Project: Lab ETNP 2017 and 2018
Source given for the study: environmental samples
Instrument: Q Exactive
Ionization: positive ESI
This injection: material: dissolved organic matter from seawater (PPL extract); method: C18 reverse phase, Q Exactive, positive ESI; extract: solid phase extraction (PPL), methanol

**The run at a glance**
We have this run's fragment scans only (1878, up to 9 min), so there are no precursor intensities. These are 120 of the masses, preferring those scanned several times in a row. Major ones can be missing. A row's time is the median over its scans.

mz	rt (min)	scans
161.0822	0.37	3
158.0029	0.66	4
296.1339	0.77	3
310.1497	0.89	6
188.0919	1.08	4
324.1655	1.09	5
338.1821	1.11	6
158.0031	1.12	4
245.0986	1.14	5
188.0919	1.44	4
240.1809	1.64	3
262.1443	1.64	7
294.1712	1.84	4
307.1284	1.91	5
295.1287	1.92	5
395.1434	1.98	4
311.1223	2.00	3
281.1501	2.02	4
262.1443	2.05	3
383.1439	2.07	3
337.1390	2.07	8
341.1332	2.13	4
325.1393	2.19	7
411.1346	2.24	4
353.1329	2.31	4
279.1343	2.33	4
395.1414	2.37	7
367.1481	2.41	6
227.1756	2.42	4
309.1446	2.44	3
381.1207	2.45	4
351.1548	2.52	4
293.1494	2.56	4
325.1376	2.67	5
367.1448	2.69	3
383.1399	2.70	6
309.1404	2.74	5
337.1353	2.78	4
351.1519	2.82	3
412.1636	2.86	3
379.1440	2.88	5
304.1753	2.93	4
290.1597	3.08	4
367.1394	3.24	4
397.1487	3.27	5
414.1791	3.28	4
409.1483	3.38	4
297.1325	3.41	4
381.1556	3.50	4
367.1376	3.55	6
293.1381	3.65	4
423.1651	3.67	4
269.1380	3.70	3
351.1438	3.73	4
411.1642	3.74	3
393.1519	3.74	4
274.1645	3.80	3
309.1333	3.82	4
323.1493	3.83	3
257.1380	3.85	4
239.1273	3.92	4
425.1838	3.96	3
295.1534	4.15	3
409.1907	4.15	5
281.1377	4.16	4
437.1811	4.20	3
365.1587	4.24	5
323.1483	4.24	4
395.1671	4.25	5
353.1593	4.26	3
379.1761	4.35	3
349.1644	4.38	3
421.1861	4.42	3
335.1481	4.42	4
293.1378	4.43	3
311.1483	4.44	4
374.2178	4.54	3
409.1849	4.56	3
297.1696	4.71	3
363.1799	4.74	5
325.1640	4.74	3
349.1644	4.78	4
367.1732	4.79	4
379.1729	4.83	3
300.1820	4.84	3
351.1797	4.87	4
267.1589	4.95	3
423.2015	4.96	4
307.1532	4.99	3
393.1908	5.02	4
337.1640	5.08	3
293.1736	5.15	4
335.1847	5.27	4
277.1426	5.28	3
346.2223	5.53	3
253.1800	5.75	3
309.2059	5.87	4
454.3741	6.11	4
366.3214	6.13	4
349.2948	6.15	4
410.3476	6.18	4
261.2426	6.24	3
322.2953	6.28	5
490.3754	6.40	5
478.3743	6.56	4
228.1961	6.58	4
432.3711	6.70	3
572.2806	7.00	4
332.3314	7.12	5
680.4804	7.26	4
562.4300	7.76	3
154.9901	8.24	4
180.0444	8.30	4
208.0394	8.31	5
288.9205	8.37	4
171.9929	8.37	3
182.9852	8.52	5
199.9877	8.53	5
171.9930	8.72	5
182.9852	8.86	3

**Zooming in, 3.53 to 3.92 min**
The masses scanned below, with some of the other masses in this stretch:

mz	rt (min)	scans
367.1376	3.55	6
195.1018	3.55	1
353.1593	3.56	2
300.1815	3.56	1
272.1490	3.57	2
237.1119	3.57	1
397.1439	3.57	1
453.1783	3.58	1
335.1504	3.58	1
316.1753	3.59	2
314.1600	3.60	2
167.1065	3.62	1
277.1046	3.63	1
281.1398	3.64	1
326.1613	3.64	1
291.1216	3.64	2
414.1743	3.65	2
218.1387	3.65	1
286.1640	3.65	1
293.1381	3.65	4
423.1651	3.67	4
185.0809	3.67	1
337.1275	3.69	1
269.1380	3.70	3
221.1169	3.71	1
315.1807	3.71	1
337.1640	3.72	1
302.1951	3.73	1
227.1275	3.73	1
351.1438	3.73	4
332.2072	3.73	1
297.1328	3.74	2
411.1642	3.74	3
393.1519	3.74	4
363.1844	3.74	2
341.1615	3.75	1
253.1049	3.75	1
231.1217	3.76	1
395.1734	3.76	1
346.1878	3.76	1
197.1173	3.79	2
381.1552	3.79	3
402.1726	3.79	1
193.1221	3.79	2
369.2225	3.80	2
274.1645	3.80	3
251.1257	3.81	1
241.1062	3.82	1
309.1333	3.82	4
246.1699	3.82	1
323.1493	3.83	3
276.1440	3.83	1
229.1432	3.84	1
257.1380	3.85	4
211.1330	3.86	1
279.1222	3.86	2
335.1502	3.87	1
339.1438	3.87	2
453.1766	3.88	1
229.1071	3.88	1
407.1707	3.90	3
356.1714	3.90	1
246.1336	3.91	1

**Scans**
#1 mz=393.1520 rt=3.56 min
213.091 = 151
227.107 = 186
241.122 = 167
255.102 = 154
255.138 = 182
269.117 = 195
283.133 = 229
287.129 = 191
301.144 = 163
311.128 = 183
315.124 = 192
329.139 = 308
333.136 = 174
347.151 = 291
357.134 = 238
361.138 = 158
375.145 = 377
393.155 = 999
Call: Reads as calcium adduct ion (CaC15H31NO6S+).

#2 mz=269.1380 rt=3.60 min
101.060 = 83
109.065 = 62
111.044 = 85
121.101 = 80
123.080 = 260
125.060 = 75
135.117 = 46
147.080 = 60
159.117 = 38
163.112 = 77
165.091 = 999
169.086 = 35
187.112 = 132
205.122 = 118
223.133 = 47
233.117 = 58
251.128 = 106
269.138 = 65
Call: The ion is C14H21O5+.
Assigned peaks:
101.060 C5H9O2+ loss of C9H12O3
109.065 C7H9O+ loss of C7H12O4
111.044 C6H7O2+ loss of C8H14O3
125.060 C7H9O2+ loss of C7H12O3
135.117 C10H15+ loss of C4H6O5
147.080 C10H11O+ loss of C4H10O4
163.112 C11H15O+ loss of C3H6O4
165.091 C10H13O2+ loss of C4H8O3
187.112 C13H15O+
205.122 C13H17O2+ loss of CH2O2 + H2O
223.133 C13H19O3+ loss of CH2O2
233.117 C14H17O3+ loss of 2 H2O
251.128 C14H19O4+ loss of H2O
269.138 C14H21O5+ precursor

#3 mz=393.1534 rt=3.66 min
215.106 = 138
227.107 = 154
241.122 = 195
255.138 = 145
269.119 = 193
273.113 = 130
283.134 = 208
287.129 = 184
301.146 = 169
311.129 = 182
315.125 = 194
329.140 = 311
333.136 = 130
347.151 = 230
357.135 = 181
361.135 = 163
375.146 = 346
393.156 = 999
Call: Ion C20H25O8+, likely [M+H]+ of C20H24O8; structure open. This scan alone may not settle the call.
Assigned peaks:
215.106 C14H15O2+ loss of C6H10O6
227.107 C15H15O2+ loss of C5H10O6
241.122 C16H17O2+ loss of C4H8O6
255.138 C17H19O2+ loss of C3H6O6
273.113 C16H17O4+ loss of C4H8O4
311.129 C19H19O4+
393.156 C20H25O8+ precursor

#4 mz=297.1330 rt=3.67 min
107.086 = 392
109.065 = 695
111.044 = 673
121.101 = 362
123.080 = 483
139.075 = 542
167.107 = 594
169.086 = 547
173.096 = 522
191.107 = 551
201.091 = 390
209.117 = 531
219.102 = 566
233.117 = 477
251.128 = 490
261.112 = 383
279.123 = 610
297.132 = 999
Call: The ion is C15H21O6+.
Assigned peaks:
107.086 C8H11+ loss of C7H10O6
109.065 C7H9O+ loss of C8H12O5
111.044 C6H7O2+ loss of C9H14O4
139.075 C8H11O2+ loss of C7H10O4
167.107 C10H15O2+ loss of C5H6O4
169.086 C9H13O3+ loss of C6H8O3
173.096 C12H13O+ loss of C3H8O5
191.107 C12H15O2+ loss of C3H6O4
201.091 C13H13O2+
209.117 C12H17O3+ loss of C3H4O3
219.102 C13H15O3+ loss of C2H6O3
233.117 C14H17O3+ loss of CH2O2 + H2O
251.128 C14H19O4+ loss of CH2O2
261.112 C15H17O4+ loss of 2 H2O
279.123 C15H19O5+ loss of H2O
297.132 C15H21O6+ precursor

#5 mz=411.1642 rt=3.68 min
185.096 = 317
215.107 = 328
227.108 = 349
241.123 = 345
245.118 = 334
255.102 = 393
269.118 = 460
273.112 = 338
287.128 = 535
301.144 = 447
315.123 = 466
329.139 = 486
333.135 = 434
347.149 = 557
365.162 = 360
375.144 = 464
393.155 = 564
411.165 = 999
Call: Ion C20H27O9+, likely [M+H]+ of C20H26O9; structure open.
Assigned peaks:
185.096 C13H13O+
215.107 C14H15O2+ loss of C6H12O7
227.108 C15H15O2+ loss of C5H12O7
241.123 C16H17O2+ loss of C4H10O7
245.118 C15H17O3+ loss of C5H10O6
269.118 C17H17O3+
273.112 C16H17O4+ loss of C4H10O5
287.128 C17H19O4+ loss of C3H8O5
301.144 C18H21O4+ loss of C2H6O5
315.123 C18H19O5+
329.139 C19H21O5+
333.135 C18H21O6+ loss of C2H6O3
347.149 C19H23O6+ loss of CH2O2 + H2O
375.144 C20H23O7+ loss of 2 H2O
393.155 C20H25O8+ loss of H2O
411.165 C20H27O9+ precursor

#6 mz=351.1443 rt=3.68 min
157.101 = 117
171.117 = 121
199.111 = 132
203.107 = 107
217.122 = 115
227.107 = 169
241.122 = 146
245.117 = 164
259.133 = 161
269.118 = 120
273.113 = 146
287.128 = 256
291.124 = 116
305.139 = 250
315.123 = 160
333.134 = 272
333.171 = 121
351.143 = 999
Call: The ion is C18H23O7+.
Assigned peaks:
157.101 C12H13+ loss of C6H10O7
171.117 C13H15+ loss of C5H8O7
199.111 C14H15O+ loss of C4H8O6
203.107 C13H15O2+ loss of C5H8O5
217.122 C14H17O2+ loss of C4H6O5
227.107 C15H15O2+ loss of C3H8O5
241.122 C16H17O2+ loss of C2H6O5
245.117 C15H17O3+ loss of C3H6O4
259.133 C16H19O3+ loss of C2H4O4
269.118 C17H17O3+
273.113 C16H17O4+ loss of C2H6O3
287.128 C17H19O4+ loss of CH2O2 + H2O
291.124 C16H19O5+ loss of C2H4O2
305.139 C17H21O5+ loss of CH2O2
315.123 C18H19O5+ loss of 2 H2O
333.134 C18H21O6+ loss of H2O
351.143 C18H23O7+ precursor

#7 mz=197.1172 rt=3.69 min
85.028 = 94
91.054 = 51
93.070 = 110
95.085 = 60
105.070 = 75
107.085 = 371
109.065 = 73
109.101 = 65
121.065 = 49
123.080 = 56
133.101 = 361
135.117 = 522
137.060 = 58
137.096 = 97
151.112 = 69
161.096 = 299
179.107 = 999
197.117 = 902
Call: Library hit: Loliolide; C11H16O3; [M+H]+; CC1(C)CC(O)CC2(C)OC(=O)C=C12. Class: Organoheterocyclic compounds > Benzofurans.
Assigned peaks:
91.054 C7H7+ loss of C4H10O3
93.070 C7H9+ loss of C4H8O3
95.085 C7H11+ loss of C4H6O3
105.070 C8H9+ loss of C3H8O3
107.085 C8H11+ loss of C3H6O3
109.065 C7H9O+ loss of C4H8O2
109.101 C8H13+ loss of C3H4O3
121.065 C8H9O+ loss of C3H8O2
133.101 C10H13+ loss of CH2O2 + H2O
135.117 C10H15+ loss of CH2O3
137.060 C8H9O2+ loss of C3H8O
137.096 C9H13O+ loss of C2H4O2
151.112 C10H15O+ loss of CH2O2
161.096 C11H13O+ loss of 2 H2O
179.107 C11H15O2+ loss of H2O
197.117 C11H17O3+ precursor

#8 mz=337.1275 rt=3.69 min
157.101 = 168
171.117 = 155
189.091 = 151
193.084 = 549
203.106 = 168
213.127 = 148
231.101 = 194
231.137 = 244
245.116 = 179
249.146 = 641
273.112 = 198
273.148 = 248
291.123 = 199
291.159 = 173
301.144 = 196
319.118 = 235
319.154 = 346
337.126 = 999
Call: Tentative composition C15H22NaO7+. Another ion of the same compound would help confirm this.
Assigned peaks:
157.101 C12H13+
171.117 C13H15+
189.091 C12H13O2+
193.084 C9H14NaO3+ loss of C6H8O4
203.106 C13H15O2+
231.101 C14H15O3+
245.116 C15H17O3+
249.146 C13H22NaO3+ loss of C2O4
337.126 C15H22NaO7+ precursor

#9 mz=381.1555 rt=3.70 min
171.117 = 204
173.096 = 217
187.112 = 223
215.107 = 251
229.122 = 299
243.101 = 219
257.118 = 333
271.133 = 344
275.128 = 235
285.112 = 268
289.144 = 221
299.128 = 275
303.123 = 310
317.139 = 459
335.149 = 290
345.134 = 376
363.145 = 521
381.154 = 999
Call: Ion C19H25O8+, likely [M+H]+ of C19H24O8; structure open.
Assigned peaks:
171.117 C13H15+
173.096 C12H13O+
187.112 C13H15O+ loss of C6H10O7
215.107 C14H15O2+ loss of C5H10O6
229.122 C15H17O2+ loss of C4H8O6
243.101 C15H15O3+ loss of C4H10O5
257.118 C16H17O3+ loss of C3H8O5
271.133 C17H19O3+ loss of C2H6O5
275.128 C16H19O4+ loss of C3H6O4
285.112 C17H17O4+
289.144 C17H21O4+ loss of C2H4O4
299.128 C18H19O4+
303.123 C17H19O5+ loss of C2H6O3
317.139 C18H21O5+ loss of CH2O2 + H2O
335.149 C18H23O6+ loss of CH2O2
345.134 C19H21O6+ loss of 2 H2O
363.145 C19H23O7+ loss of H2O
381.154 C19H25O8+ precursor

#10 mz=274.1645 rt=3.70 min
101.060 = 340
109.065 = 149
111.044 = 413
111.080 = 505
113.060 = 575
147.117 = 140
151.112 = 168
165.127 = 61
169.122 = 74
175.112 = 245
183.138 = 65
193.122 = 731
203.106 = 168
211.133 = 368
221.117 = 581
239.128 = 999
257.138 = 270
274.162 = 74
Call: Ion C13H24NO5+, likely [M+NH4]+ of C13H20O5; structure open.
Candidates for C13H20O5 [M+NH4]+, with the chance of each:
CC1CC(C)(C2OC(=O)C(C)C(O)C2C)OC1=O 0.34
CC(=O)C1(C)CC2(O)CC(C)(C(C)=O)OC2(C)O1 0.08
something else 0.58
Assigned peaks:
101.060 C5H9O2+ loss of C8H15NO3
109.065 C7H9O+ loss of C6H15NO4
111.044 C6H7O2+ loss of C7H17NO3
111.080 C7H11O+ loss of C6H13NO4
113.060 C6H9O2+ loss of C7H15NO3
147.117 C11H15+
151.112 C10H15O+ loss of C3H9NO4
165.127 C11H17O+ loss of C2H7NO4
169.122 C10H17O2+ loss of C3H7NO3
175.112 C12H15O+
183.138 C11H19O2+ loss of C2H5NO3
193.122 C12H17O2+
203.106 C13H15O2+
211.133 C12H19O3+ loss of CH5NO2
221.117 C13H17O3+ loss of 2 H2O + NH3
239.128 C13H19O4+ loss of H2O + NH3
257.138 C13H21O5+ loss of NH3

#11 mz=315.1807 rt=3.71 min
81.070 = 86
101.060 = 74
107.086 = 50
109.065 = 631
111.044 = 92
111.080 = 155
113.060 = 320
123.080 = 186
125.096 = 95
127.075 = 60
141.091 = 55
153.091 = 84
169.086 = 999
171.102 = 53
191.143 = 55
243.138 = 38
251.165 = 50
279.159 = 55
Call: The ion is C16H27O6+.
Assigned peaks:
81.070 C6H9+
101.060 C5H9O2+
107.086 C8H11+
109.065 C7H9O+
111.044 C6H7O2+
111.080 C7H11O+
113.060 C6H9O2+
125.096 C8H13O+ loss of C8H14O5
127.075 C7H11O2+ loss of C9H16O4
141.091 C8H13O2+ loss of C8H14O4
153.091 C9H13O2+ loss of C7H14O4
169.086 C9H13O3+ loss of C7H14O3
171.102 C9H15O3+ loss of C7H12O3
191.143 C13H19O+ loss of C3H8O5
251.165 C15H23O3+ loss of CH2O2 + H2O
279.159 C16H23O4+ loss of 2 H2O

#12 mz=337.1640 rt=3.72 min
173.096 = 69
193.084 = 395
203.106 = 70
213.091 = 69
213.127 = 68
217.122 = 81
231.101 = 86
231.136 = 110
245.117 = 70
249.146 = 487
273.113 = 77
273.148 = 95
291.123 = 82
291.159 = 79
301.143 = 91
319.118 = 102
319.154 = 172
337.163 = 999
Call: Ion C16H26NaO6+, likely [M+Na]+ of C16H26O6; structure open. Another ion of the same compound would help confirm this.
Assigned peaks:
173.096 C12H13O+
193.084 C9H14NaO3+ loss of C7H12O3
203.106 C13H15O2+
213.091 C14H13O2+
213.127 C15H17O+
217.122 C14H17O2+
231.101 C14H15O3+
231.136 C13H20NaO2+ loss of C3H6O4
245.117 C15H17O3+
249.146 C13H22NaO3+ loss of C3H4O3
337.163 C16H26NaO6+ precursor

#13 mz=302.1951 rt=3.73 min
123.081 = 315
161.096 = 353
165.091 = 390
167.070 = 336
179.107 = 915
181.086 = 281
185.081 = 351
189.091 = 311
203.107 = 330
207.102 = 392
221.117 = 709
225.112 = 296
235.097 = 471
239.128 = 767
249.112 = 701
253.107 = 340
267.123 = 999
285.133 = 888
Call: Ion C15H28NO5+, likely [M+NH4]+ of C15H24O5; structure open.
Assigned peaks:
161.096 C11H13O+
165.091 C10H13O2+
185.081 C9H13O4+ loss of C6H15NO
189.091 C12H13O2+
203.107 C13H15O2+
207.102 C12H15O3+
221.117 C13H17O3+
225.112 C12H17O4+
239.128 C13H19O4+

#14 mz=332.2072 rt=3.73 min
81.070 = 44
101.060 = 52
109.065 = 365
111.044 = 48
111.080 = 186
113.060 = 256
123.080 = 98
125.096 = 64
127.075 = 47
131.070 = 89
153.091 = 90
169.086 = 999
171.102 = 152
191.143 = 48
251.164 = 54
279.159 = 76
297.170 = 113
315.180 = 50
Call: The ion is C16H30NO6+.
Assigned peaks:
81.070 C6H9+
101.060 C5H9O2+
109.065 C7H9O+
111.044 C6H7O2+
111.080 C7H11O+
113.060 C6H9O2+
125.096 C8H13O+
127.075 C7H11O2+
131.070 C6H11O3+
153.091 C9H13O2+ loss of C7H17NO4
169.086 C9H13O3+ loss of C7H17NO3
171.102 C9H15O3+ loss of C7H15NO3
191.143 C13H19O+
251.164 C15H23O3+
279.159 C16H23O4+ loss of 2 H2O + NH3
297.170 C16H25O5+ loss of H2O + NH3
315.180 C16H27O6+ loss of NH3

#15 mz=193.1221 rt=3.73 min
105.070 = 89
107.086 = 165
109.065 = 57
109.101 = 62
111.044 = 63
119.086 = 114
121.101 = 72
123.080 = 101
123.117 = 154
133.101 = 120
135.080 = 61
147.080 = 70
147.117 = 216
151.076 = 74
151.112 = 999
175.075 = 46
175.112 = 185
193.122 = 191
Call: The ion is C12H17O2+.
Assigned peaks:
105.070 C8H9+ loss of C4H8O2
107.086 C8H11+ loss of C4H6O2
109.065 C7H9O+ loss of C5H8O
109.101 C8H13+ loss of C4H4O2
111.044 C6H7O2+ loss of C6H10
119.086 C9H11+ loss of C3H6O2
123.117 C9H15+ loss of C3H2O2
133.101 C10H13+ loss of C2H4O2
135.080 C9H11O+ loss of C3H6O
147.080 C10H11O+ loss of C2H6O
147.117 C11H15+ loss of CH2O2
151.076 C9H11O2+ loss of C3H6
151.112 C10H15O+ loss of C2H2O
175.112 C12H15O+ loss of H2O
193.122 C12H17O2+ precursor

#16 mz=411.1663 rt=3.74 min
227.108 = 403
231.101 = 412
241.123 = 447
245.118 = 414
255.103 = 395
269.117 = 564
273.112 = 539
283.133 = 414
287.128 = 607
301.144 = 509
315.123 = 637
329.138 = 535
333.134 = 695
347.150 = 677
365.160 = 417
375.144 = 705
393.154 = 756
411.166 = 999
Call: Ion C20H27O9+, likely [M+H]+ of C20H26O9; structure open.
Assigned peaks:
227.108 C15H15O2+ loss of C5H12O7
231.101 C14H15O3+ loss of C6H12O6
241.123 C16H17O2+ loss of C4H10O7
245.118 C15H17O3+ loss of C5H10O6
269.117 C17H17O3+
273.112 C16H17O4+ loss of C4H10O5
283.133 C18H19O3+
287.128 C17H19O4+ loss of C3H8O5
301.144 C18H21O4+ loss of C2H6O5
315.123 C18H19O5+
329.138 C19H21O5+
333.134 C18H21O6+ loss of C2H6O3
347.150 C19H23O6+ loss of CH2O2 + H2O
365.160 C19H25O7+ loss of CH2O2
375.144 C20H23O7+ loss of 2 H2O
393.154 C20H25O8+ loss of H2O
411.166 C20H27O9+ precursor

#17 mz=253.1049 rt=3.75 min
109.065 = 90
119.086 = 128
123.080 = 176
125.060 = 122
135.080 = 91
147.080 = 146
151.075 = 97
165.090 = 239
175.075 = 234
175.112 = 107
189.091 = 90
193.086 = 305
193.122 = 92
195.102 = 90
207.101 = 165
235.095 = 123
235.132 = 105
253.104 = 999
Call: Ion C11H18NaO5+, likely [M+Na]+ of C11H18O5; structure open. Another ion of the same compound would help confirm this.
Assigned peaks:
109.065 C7H9O+ loss of C4H9NaO4
119.086 C9H11+
125.060 C7H9O2+ loss of C4H9NaO3
135.080 C9H11O+
147.080 C10H11O+
151.075 C9H11O2+
175.075 C11H11O2+
193.086 C11H13O3+
195.102 C11H15O3+
235.095 C11H16NaO4+ loss of H2O
253.104 C11H18NaO5+ precursor

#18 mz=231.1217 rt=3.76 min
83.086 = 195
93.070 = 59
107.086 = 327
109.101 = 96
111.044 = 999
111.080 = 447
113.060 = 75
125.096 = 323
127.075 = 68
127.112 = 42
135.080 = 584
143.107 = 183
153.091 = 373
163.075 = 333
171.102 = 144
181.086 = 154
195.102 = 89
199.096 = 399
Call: Ion C11H19O5+, likely [M+H]+ of C11H18O5; structure open.
Assigned peaks:
83.086 C6H11+ loss of C5H8O5
93.070 C7H9+ loss of C4H10O5
107.086 C8H11+ loss of C3H8O5
109.101 C8H13+ loss of C3H6O5
111.044 C6H7O2+ loss of C5H12O3
111.080 C7H11O+ loss of C4H8O4
113.060 C6H9O2+ loss of C5H10O3
125.096 C8H13O+ loss of C3H6O4
127.075 C7H11O2+ loss of C4H8O3
127.112 C8H15O+ loss of C3H4O4
135.080 C9H11O+
143.107 C8H15O2+ loss of C3H4O3
153.091 C9H13O2+ loss of C2H6O3
163.075 C10H11O2+
171.102 C9H15O3+ loss of C2H4O2
181.086 C10H13O3+
195.102 C11H15O3+ loss of 2 H2O
199.096 C10H15O4+ loss of CH4O

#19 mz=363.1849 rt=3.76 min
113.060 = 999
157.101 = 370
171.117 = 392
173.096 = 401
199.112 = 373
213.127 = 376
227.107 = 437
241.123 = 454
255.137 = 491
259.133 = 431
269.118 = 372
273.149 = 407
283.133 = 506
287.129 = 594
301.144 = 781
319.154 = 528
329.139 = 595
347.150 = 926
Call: Fragments with one fitting formula: 171.117 C13H15+, 157.101 C12H13+, 113.060 C6H9O2+. No confident formula. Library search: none.

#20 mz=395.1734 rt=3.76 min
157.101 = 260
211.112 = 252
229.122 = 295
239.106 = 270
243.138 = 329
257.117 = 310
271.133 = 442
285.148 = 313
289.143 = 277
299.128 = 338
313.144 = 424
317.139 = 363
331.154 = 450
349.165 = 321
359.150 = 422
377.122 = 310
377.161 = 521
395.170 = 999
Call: Reads as calcium adduct ion (CaC16H34NO5Cl+).

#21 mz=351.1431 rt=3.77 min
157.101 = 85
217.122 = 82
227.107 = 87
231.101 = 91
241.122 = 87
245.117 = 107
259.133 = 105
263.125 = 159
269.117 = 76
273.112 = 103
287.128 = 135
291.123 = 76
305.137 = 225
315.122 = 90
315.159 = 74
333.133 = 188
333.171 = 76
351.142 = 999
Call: Mass differences fit H2O to 333.133, 2 H2O to 315.122, CH2O2 to 305.137, CH2O2 + H2O to 287.128. Fragments with one fitting formula: 157.101 C12H13+. No confident formula. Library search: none.

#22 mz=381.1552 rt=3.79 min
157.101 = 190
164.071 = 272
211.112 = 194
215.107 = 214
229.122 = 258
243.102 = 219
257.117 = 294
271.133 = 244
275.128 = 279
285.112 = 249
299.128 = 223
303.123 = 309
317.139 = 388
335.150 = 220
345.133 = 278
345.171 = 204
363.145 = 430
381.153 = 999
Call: Ion C19H25O8+, likely [M+H]+ of C19H24O8; structure open.
Assigned peaks:
157.101 C12H13+
211.112 C15H15O+ loss of C4H10O7
215.107 C14H15O2+ loss of C5H10O6
229.122 C15H17O2+ loss of C4H8O6
243.102 C15H15O3+ loss of C4H10O5
257.117 C16H17O3+ loss of C3H8O5
271.133 C17H19O3+ loss of C2H6O5
275.128 C16H19O4+ loss of C3H6O4
285.112 C17H17O4+
299.128 C18H19O4+
303.123 C17H19O5+ loss of C2H6O3
317.139 C18H21O5+ loss of CH2O2 + H2O
335.150 C18H23O6+ loss of CH2O2
345.133 C19H21O6+ loss of 2 H2O
363.145 C19H23O7+ loss of H2O
381.153 C19H25O8+ precursor

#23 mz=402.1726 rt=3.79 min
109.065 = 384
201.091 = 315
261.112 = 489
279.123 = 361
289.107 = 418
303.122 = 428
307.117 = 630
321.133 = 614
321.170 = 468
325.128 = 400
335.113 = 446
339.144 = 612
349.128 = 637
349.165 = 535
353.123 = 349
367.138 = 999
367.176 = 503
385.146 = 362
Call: Mass differences fit NH3 to 385.146. Fragments with one fitting formula: 109.065 C7H9O+. No confident formula. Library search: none.

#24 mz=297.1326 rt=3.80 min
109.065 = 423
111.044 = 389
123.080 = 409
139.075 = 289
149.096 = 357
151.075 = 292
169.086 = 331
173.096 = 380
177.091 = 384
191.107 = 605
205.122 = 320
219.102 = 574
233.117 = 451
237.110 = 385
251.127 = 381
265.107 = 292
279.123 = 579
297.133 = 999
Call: Ion C15H21O6+, likely [M+H]+ of C15H20O6; structure open.
Assigned peaks:
109.065 C7H9O+ loss of C8H12O5
111.044 C6H7O2+ loss of C9H14O4
139.075 C8H11O2+ loss of C7H10O4
149.096 C10H13O+ loss of C5H8O5
151.075 C9H11O2+ loss of C6H10O4
169.086 C9H13O3+ loss of C6H8O3
173.096 C12H13O+ loss of C3H8O5
177.091 C11H13O2+ loss of C4H8O4
191.107 C12H15O2+ loss of C3H6O4
205.122 C13H17O2+ loss of C2H4O4
219.102 C13H15O3+ loss of C2H6O3
233.117 C14H17O3+ loss of CH2O2 + H2O
251.127 C14H19O4+ loss of CH2O2
265.107 C14H17O5+ loss of CH4O
279.123 C15H19O5+ loss of H2O
297.133 C15H21O6+ precursor

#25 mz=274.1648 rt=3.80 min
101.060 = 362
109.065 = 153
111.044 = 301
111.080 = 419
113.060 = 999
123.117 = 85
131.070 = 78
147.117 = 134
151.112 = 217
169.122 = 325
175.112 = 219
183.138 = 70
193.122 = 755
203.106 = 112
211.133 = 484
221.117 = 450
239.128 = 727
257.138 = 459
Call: Ion C13H24NO5+, likely [M+NH4]+ of C13H20O5; structure open.
Candidates for C13H20O5 [M+NH4]+, with the chance of each:
CC1CC(C)(C2OC(=O)C(C)C(O)C2C)OC1=O 0.34
CC(=O)C1(C)CC2(O)CC(C)(C(C)=O)OC2(C)O1 0.08
something else 0.58
Assigned peaks:
101.060 C5H9O2+ loss of C8H15NO3
109.065 C7H9O+ loss of C6H15NO4
111.044 C6H7O2+ loss of C7H17NO3
111.080 C7H11O+ loss of C6H13NO4
113.060 C6H9O2+ loss of C7H15NO3
123.117 C9H15+ loss of C4H9NO5
131.070 C6H11O3+ loss of C7H13NO2
147.117 C11H15+
151.112 C10H15O+ loss of C3H9NO4
169.122 C10H17O2+ loss of C3H7NO3
175.112 C12H15O+
183.138 C11H19O2+ loss of C2H5NO3
193.122 C12H17O2+
203.106 C13H15O2+
211.133 C12H19O3+ loss of CH5NO2
221.117 C13H17O3+ loss of 2 H2O + NH3
239.128 C13H19O4+ loss of H2O + NH3
257.138 C13H21O5+ loss of NH3

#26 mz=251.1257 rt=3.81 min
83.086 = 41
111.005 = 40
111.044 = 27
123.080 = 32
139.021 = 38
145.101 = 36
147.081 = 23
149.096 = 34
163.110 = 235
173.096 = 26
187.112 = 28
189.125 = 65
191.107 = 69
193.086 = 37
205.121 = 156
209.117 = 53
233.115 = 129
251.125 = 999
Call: Ion C12H20NaO4+, likely [M+Na]+ of C12H20O4; structure open.
Assigned peaks:
83.086 C6H11+ loss of C6H9NaO4
111.005 C3H4NaO3+ loss of C9H16O
111.044 C6H7O2+ loss of C6H13NaO2
145.101 C11H13+
147.081 C10H11O+
149.096 C10H13O+
163.110 C9H16NaO+ loss of C3H4O3
173.096 C12H13O+
189.125 C11H18NaO+ loss of CH2O3
191.107 C12H15O2+
205.121 C11H18NaO2+ loss of CH2O2
209.117 C12H17O3+
233.115 C12H18NaO3+ loss of H2O
251.125 C12H20NaO4+ precursor

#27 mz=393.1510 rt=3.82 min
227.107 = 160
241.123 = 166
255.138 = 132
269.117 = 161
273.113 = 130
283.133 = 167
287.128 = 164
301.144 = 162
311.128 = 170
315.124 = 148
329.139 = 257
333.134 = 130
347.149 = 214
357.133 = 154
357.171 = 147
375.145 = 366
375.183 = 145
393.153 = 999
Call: Reads as calcium adduct ion (CaC15H31NO6S+).

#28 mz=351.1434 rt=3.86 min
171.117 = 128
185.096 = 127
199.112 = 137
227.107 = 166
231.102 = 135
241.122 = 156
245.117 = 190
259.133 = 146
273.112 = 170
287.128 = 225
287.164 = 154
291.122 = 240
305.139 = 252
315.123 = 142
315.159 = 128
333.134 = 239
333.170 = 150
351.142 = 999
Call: The ion is C18H23O7+.
Assigned peaks:
171.117 C13H15+ loss of C5H8O7
185.096 C13H13O+ loss of C5H10O6
199.112 C14H15O+ loss of C4H8O6
227.107 C15H15O2+ loss of C3H8O5
231.102 C14H15O3+ loss of C4H8O4
241.122 C16H17O2+ loss of C2H6O5
245.117 C15H17O3+ loss of C3H6O4
259.133 C16H19O3+ loss of C2H4O4
273.112 C16H17O4+ loss of C2H6O3
287.128 C17H19O4+ loss of CH2O2 + H2O
291.122 C16H19O5+ loss of C2H4O2
305.139 C17H21O5+ loss of CH2O2
315.123 C18H19O5+ loss of 2 H2O
333.134 C18H21O6+ loss of H2O
351.142 C18H23O7+ precursor

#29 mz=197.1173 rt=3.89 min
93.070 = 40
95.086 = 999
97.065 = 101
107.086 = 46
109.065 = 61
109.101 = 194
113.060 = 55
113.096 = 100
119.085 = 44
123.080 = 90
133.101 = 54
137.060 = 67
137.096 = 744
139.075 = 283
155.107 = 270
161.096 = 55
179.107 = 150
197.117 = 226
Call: The ion is C11H17O3+.
Assigned peaks:
93.070 C7H9+ loss of C4H8O3
95.086 C7H11+ loss of C4H6O3
97.065 C6H9O+ loss of C5H8O2
107.086 C8H11+ loss of C3H6O3
109.065 C7H9O+ loss of C4H8O2
109.101 C8H13+ loss of C3H4O3
113.060 C6H9O2+ loss of C5H8O
113.096 C7H13O+ loss of C4H4O2
119.085 C9H11+ loss of C2H6O3
133.101 C10H13+ loss of CH2O2 + H2O
137.060 C8H9O2+ loss of C3H8O
137.096 C9H13O+ loss of C2H4O2
139.075 C8H11O2+ loss of C3H6O
155.107 C9H15O2+ loss of C2H2O
161.096 C11H13O+ loss of 2 H2O
179.107 C11H15O2+ loss of H2O
197.117 C11H17O3+ precursor

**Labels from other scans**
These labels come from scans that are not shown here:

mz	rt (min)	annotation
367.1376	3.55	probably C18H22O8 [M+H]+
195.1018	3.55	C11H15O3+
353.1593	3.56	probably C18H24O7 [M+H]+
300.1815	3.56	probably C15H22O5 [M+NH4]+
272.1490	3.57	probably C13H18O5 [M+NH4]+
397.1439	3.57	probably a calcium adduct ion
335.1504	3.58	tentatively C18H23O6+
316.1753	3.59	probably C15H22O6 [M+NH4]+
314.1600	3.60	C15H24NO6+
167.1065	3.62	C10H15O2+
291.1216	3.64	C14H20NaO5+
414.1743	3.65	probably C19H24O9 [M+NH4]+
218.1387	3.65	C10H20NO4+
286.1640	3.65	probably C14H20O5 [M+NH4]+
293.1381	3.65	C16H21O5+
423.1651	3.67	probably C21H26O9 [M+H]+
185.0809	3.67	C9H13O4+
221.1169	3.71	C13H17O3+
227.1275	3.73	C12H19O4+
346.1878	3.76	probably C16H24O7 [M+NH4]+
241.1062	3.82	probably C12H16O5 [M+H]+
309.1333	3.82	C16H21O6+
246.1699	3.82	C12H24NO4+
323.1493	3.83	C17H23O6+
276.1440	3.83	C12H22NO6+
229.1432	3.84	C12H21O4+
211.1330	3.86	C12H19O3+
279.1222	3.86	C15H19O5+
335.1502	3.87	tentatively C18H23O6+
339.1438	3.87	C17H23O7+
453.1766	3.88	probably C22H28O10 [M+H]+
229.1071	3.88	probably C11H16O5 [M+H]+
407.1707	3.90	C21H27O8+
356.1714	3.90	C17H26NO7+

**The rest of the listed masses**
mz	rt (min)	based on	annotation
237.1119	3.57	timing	probably [M+H-H2O]+ of the molecule that gives 272.1490 (C13H18O5)
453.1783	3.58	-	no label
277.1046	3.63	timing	probably [M+Na]+ of the molecule that gives 272.1490 (C13H18O5)
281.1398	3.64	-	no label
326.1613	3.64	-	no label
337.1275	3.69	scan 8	tentatively C15H22NaO7+
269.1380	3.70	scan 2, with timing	probably [M+H]+ of the molecule that gives 286.1640 (C14H20O5)
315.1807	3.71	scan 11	C16H27O6+
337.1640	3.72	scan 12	probably C16H26O6 [M+Na]+
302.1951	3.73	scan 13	probably C15H24O5 [M+NH4]+
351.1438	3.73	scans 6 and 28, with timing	C18H23O7+, though it may just be [M+Na]+ of the molecule that gives 346.1878 (C16H24O7)
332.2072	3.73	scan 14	C16H30NO6+
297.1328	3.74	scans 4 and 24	probably C15H20O6 [M+H]+
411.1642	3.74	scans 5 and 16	probably C20H26O9 [M+H]+
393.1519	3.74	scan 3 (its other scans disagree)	probably C20H24O8 [M+H]+
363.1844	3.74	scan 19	no label
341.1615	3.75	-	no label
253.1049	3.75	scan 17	probably C11H18O5 [M+Na]+
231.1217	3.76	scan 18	probably C11H18O5 [M+H]+
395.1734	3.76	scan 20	probably a calcium adduct ion
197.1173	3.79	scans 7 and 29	putatively Loliolide, C11H16O3 [M+H]+
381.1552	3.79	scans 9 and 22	probably C19H24O8 [M+H]+
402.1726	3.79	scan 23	no label
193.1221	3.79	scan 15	C12H17O2+
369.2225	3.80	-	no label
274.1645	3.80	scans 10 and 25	probably C13H20O5 [M+NH4]+
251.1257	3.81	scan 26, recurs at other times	probably C12H20O4 [M+Na]+ (perhaps background, or a peak's tail)
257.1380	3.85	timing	probably [M+H]+ of the molecule that gives 274.1645 (C13H20O5)
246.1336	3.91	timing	probably [M+NH4]+ of the molecule that gives 229.1071 (C11H16O5)

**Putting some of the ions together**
- At 3.57 min, 3 masses probably come from one molecule, C13H18O5: 272.1490 [M+NH4]+, 277.1046 [M+Na]+ and 237.1119 [M+H-H2O]+.
- At 3.65 min, 2 masses probably come from one molecule, C14H20O5: 286.1640 [M+NH4]+ and 269.1380 [M+H]+.
- At 3.80 min, 2 masses probably come from one molecule, C13H20O5: 274.1645 [M+NH4]+ and 257.1380 [M+H]+.
- At 3.88 min, 2 masses probably come from one molecule, C11H16O5: 229.1071 [M+H]+ and 246.1336 [M+NH4]+.